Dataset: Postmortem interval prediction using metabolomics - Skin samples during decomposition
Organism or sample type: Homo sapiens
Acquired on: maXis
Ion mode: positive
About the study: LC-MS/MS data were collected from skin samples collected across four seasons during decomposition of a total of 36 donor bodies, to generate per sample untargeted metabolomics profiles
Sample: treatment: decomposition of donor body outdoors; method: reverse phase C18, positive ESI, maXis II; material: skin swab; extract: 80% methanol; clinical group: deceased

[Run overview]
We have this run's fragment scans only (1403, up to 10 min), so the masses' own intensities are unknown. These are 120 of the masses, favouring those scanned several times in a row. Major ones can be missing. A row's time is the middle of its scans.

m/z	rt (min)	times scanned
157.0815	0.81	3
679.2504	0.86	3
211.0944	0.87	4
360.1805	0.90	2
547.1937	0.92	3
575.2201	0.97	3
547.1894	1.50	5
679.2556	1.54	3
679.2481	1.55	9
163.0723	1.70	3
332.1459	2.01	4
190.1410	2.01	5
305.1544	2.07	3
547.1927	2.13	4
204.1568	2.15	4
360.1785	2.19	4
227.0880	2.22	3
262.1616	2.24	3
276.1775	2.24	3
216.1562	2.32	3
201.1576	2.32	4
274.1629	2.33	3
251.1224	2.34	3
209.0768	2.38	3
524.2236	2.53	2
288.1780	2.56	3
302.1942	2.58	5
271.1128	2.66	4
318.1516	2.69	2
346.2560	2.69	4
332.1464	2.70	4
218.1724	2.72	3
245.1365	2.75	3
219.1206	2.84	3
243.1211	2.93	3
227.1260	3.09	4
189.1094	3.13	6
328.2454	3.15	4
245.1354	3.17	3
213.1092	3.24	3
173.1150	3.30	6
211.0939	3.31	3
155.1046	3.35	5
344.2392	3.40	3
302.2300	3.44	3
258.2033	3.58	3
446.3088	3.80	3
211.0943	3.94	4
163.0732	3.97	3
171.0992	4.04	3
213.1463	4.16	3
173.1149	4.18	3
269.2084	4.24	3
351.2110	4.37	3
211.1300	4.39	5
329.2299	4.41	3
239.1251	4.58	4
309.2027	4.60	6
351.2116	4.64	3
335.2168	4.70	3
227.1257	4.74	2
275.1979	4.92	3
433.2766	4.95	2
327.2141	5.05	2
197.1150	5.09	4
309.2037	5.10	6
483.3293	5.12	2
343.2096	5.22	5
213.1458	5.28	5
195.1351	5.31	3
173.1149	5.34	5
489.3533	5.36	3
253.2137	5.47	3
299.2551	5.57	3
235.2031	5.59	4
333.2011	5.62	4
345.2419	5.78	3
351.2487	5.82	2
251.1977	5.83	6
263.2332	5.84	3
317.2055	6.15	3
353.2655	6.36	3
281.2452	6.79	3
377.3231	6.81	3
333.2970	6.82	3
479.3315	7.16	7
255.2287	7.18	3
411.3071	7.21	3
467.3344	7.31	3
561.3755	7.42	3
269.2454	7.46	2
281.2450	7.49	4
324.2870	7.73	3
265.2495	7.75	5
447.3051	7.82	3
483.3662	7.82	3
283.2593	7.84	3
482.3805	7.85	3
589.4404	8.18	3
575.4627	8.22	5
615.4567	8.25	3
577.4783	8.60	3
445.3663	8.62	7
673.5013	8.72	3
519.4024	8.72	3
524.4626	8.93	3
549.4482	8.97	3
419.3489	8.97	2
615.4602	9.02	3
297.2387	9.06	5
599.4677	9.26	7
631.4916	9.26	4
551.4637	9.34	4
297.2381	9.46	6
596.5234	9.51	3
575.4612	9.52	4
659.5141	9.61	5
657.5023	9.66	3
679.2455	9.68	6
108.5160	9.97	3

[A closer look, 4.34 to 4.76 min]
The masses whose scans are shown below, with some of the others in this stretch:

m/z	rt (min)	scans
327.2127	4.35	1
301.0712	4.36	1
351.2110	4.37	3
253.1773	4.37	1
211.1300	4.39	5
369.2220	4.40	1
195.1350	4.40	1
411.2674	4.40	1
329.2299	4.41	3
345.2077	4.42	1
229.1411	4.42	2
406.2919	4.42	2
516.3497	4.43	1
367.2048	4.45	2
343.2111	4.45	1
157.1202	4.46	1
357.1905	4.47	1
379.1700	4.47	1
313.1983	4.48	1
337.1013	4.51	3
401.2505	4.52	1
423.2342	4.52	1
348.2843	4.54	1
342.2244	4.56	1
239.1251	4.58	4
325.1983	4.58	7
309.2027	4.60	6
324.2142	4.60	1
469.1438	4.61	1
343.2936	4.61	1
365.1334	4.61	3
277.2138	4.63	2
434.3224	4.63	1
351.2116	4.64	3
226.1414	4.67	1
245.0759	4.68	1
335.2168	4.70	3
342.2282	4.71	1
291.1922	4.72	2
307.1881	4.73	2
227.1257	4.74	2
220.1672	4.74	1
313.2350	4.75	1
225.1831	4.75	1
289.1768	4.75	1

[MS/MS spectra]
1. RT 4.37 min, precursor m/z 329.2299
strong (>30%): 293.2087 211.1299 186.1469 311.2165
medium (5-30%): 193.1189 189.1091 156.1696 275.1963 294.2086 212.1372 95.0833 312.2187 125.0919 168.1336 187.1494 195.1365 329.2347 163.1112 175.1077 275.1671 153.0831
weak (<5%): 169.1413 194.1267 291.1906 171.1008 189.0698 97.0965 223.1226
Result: Ion formula probably C18H33O5+. This scan alone may not settle the call.

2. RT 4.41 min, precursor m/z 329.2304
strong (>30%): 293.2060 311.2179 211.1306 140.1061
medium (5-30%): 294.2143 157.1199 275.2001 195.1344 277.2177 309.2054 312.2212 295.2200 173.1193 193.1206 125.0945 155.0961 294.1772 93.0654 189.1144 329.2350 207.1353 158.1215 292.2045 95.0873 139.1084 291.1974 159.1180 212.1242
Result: Ion formula probably C18H33O5+. This scan alone may not settle the call.

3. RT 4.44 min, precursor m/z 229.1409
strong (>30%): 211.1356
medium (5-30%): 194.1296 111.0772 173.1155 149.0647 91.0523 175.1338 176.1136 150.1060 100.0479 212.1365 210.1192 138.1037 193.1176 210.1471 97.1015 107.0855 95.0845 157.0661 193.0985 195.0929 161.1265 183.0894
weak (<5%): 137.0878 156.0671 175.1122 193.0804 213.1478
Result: Ion formula C12H21O4+; adduct and structure open. This scan alone may not settle the call. Much of the strong signal is not assigned to this ion.

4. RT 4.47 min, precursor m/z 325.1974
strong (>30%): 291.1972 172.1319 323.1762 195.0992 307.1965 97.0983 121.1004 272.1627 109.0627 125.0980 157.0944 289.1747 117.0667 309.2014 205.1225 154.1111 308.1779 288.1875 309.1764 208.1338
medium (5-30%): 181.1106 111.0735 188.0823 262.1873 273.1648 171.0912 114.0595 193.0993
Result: No formula scored well. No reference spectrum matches.

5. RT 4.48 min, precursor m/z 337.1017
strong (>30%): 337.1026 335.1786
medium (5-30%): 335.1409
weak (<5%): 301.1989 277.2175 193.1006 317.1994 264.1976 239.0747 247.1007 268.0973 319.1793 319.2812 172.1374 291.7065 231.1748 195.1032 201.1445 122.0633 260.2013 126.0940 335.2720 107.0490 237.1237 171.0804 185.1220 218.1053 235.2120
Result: Ion formula probably C18H18NaO5+. Another ion of the same compound would help confirm this.

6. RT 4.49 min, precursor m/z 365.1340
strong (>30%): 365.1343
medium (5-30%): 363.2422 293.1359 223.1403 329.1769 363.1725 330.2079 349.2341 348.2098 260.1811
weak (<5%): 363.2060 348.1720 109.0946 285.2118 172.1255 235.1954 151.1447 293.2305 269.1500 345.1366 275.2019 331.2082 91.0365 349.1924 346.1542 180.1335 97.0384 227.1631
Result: Ion formula C20H22NaO5+; adduct and structure open. Another ion of the same compound would help confirm this.

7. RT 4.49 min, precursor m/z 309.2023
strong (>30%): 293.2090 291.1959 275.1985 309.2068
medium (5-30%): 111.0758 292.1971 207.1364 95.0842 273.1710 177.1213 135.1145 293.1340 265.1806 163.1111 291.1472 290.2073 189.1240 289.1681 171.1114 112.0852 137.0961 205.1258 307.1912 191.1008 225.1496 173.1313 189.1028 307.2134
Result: Ion formula probably C18H29O4+. This scan alone may not settle the call.

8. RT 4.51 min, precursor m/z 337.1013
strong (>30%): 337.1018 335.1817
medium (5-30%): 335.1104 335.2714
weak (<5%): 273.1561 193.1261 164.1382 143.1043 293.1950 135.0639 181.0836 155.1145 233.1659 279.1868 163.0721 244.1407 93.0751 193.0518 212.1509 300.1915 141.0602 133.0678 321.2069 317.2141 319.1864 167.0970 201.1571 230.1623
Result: Ion formula probably C18H18NaO5+. Another ion of the same compound would help confirm this.

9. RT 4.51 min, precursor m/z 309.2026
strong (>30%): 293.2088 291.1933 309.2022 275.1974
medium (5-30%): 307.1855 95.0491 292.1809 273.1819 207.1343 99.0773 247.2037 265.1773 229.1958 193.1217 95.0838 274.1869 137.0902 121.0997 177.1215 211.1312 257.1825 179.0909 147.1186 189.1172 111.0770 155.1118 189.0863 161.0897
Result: Ion formula probably C18H29O4+. This scan alone may not settle the call.

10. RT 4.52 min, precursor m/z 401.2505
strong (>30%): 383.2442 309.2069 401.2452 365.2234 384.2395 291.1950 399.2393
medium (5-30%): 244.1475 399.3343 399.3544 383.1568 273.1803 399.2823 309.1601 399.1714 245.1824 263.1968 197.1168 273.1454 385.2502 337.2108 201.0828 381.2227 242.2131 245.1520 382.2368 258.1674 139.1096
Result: Ion formula probably C21H37O7+. This scan alone may not settle the call.

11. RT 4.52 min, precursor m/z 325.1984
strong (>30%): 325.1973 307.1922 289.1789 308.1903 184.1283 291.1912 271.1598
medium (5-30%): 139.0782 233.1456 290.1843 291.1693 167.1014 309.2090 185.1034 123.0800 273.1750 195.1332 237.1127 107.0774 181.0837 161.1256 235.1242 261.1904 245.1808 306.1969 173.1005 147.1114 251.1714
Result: Ion formula probably C18H29O5+. This scan alone may not settle the call. Much of the strong signal is not assigned to this ion.

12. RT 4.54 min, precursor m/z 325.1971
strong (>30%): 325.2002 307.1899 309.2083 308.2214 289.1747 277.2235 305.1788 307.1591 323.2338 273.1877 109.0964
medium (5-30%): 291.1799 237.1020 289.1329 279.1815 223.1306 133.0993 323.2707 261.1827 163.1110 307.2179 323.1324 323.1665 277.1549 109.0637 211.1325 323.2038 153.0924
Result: Ion formula probably C18H29O5+. This scan alone may not settle the call. Much of the strong signal is not assigned to this ion.

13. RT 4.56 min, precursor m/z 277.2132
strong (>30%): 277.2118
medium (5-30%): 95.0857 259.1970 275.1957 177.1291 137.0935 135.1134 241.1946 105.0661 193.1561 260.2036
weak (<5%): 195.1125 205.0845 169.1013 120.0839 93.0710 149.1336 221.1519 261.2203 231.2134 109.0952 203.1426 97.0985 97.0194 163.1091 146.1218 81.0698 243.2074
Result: Losses from the precursor: 2 H2O to 241.1946, C4H8 to 221.1519. No formula scored well. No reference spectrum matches.

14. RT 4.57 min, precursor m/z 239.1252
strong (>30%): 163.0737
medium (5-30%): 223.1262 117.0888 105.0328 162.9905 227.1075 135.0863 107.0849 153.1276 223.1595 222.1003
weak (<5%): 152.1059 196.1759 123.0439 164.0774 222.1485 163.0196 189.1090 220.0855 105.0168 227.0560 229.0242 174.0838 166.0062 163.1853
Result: Ion C13H19O4+, likely [M+H]+ of C13H18O4; structure open. This scan alone may not settle the call.
Fragment ions: 105.0328 C7H5O+ | 107.0849 C8H11+ | 123.0439 C7H7O2+ | 153.1276 C10H17O+ loss of C3H2O3 | 163.0737 C10H11O2+ loss of C3H8O2
Chance of each structure for C13H18O4 [M+H]+: 1-(2-hydroxypropoxy)propan-2-yl benzoate, CC(O)COCC(C)OC(=O)c1ccccc1 (0.17) | 1-(1-hydroxypropan-2-yloxy)propan-2-yl benzoate, CC(CO)OCC(C)OC(=O)c1ccccc1 (0.08) | 2-(2-hydroxypropoxy)propyl benzoate, CC(O)COC(C)COC(=O)c1ccccc1 (0.08) | 3-(3-hydroxypropoxy)propyl benzoate, O=C(OCCCOCCCO)c1ccccc1 (0.05) | 2-(1-hydroxypropan-2-yloxy)propyl benzoate, CC(CO)OC(C)COC(=O)c1ccccc1 (0.04) | something else (0.58)

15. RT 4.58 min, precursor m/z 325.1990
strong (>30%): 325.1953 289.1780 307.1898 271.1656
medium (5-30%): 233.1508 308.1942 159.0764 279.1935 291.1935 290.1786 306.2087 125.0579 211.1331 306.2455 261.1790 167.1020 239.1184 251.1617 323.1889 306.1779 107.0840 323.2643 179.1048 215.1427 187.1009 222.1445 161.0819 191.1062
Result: Losses from the precursor: H2O to 307.1898, 2 H2O to 289.1780, CH2O2 to 279.1935. No formula scored well. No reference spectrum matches.

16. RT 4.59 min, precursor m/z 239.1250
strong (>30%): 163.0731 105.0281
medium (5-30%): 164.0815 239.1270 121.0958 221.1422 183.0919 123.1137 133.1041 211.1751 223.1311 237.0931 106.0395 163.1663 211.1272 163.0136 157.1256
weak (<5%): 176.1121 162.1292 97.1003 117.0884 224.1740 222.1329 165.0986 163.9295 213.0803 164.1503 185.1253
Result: Ion formula C13H19O4+; adduct and structure open. This scan alone may not settle the call. Much of the strong signal is not assigned to this ion.

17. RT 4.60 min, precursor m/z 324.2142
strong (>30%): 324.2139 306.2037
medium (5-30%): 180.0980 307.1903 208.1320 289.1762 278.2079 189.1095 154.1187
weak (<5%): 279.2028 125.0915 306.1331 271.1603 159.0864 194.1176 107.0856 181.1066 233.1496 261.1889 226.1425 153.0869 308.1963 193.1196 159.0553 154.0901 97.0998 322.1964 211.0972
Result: Losses from the precursor: NH3 to 307.1903, H2O to 306.2037, H2O + NH3 to 289.1762, CH2O2 to 278.2079. Formula candidates: C16H31NNaO4+ 0.16. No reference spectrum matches.

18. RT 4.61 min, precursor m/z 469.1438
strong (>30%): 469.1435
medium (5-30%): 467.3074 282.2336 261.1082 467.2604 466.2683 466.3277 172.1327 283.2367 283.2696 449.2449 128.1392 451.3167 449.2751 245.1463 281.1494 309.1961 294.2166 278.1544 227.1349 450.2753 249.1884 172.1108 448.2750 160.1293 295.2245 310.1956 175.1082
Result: Ion formula C23H26NaO9+; adduct and structure open. Another ion of the same compound would help confirm this.

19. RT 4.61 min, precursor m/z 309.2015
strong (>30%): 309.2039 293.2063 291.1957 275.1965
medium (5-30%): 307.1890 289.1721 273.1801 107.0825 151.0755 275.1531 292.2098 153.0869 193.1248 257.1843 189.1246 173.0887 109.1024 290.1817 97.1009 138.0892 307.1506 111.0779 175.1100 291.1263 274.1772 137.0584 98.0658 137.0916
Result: Ion formula probably C18H29O4+. This scan alone may not settle the call.

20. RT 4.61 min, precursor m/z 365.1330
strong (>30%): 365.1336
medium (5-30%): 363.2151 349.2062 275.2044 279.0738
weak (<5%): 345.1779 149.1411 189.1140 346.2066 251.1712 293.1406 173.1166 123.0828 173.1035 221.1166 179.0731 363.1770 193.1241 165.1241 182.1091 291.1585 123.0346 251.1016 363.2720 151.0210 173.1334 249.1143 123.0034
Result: Ion formula probably C20H22NaO5+. Another ion of the same compound would help confirm this.

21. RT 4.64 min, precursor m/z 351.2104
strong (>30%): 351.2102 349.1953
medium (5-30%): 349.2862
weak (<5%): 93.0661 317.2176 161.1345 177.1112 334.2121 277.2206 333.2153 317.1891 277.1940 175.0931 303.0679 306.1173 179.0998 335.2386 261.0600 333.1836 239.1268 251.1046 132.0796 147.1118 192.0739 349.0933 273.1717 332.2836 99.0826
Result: Ion formula probably C18H32NaO5+. Another ion of the same compound would help confirm this.

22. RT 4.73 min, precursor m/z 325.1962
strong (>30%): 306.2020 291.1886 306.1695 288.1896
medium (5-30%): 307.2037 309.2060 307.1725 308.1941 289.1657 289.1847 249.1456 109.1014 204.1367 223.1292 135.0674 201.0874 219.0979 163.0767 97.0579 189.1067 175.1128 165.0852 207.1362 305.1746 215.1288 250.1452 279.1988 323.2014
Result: Ion formula probably C18H29O5+. This scan alone may not settle the call. Much of the strong signal is not assigned to this ion.

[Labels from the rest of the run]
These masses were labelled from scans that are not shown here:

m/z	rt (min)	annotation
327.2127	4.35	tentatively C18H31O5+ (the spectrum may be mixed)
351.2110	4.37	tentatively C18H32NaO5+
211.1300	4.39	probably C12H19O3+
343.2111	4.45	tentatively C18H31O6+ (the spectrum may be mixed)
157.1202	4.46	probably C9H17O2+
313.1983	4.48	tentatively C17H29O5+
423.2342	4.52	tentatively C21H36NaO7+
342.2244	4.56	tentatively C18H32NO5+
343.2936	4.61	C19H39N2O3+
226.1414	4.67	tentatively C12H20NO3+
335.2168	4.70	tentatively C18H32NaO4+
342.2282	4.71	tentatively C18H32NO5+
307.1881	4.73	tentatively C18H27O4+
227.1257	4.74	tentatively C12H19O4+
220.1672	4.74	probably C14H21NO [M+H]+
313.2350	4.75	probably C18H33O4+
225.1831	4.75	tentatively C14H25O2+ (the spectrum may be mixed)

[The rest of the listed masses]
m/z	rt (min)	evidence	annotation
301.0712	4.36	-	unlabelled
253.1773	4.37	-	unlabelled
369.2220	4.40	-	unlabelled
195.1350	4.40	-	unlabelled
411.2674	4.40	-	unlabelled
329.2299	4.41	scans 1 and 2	tentatively C18H33O5+
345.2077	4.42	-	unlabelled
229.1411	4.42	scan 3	probably C12H21O4+ (the spectrum may be mixed)
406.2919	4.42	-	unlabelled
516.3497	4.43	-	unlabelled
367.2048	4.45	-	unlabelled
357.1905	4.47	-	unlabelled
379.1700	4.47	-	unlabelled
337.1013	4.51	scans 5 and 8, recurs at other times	tentatively C18H18NaO5+ (perhaps background, or a peak's tail)
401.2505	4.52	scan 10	tentatively C21H37O7+
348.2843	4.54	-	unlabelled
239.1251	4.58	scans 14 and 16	probably C13H18O4 [M+H]+
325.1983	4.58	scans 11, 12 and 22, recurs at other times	tentatively C18H29O5+ (the spectrum may be mixed) (perhaps background, or a peak's tail)
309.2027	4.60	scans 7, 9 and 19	tentatively C18H29O4+
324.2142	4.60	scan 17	unlabelled
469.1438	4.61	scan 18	probably C23H26NaO9+
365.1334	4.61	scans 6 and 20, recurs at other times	probably C20H22NaO5+ (perhaps background, or a peak's tail)
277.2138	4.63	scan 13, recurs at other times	unlabelled (perhaps background, or a peak's tail)
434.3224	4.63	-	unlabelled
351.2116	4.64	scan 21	tentatively C18H32NaO5+
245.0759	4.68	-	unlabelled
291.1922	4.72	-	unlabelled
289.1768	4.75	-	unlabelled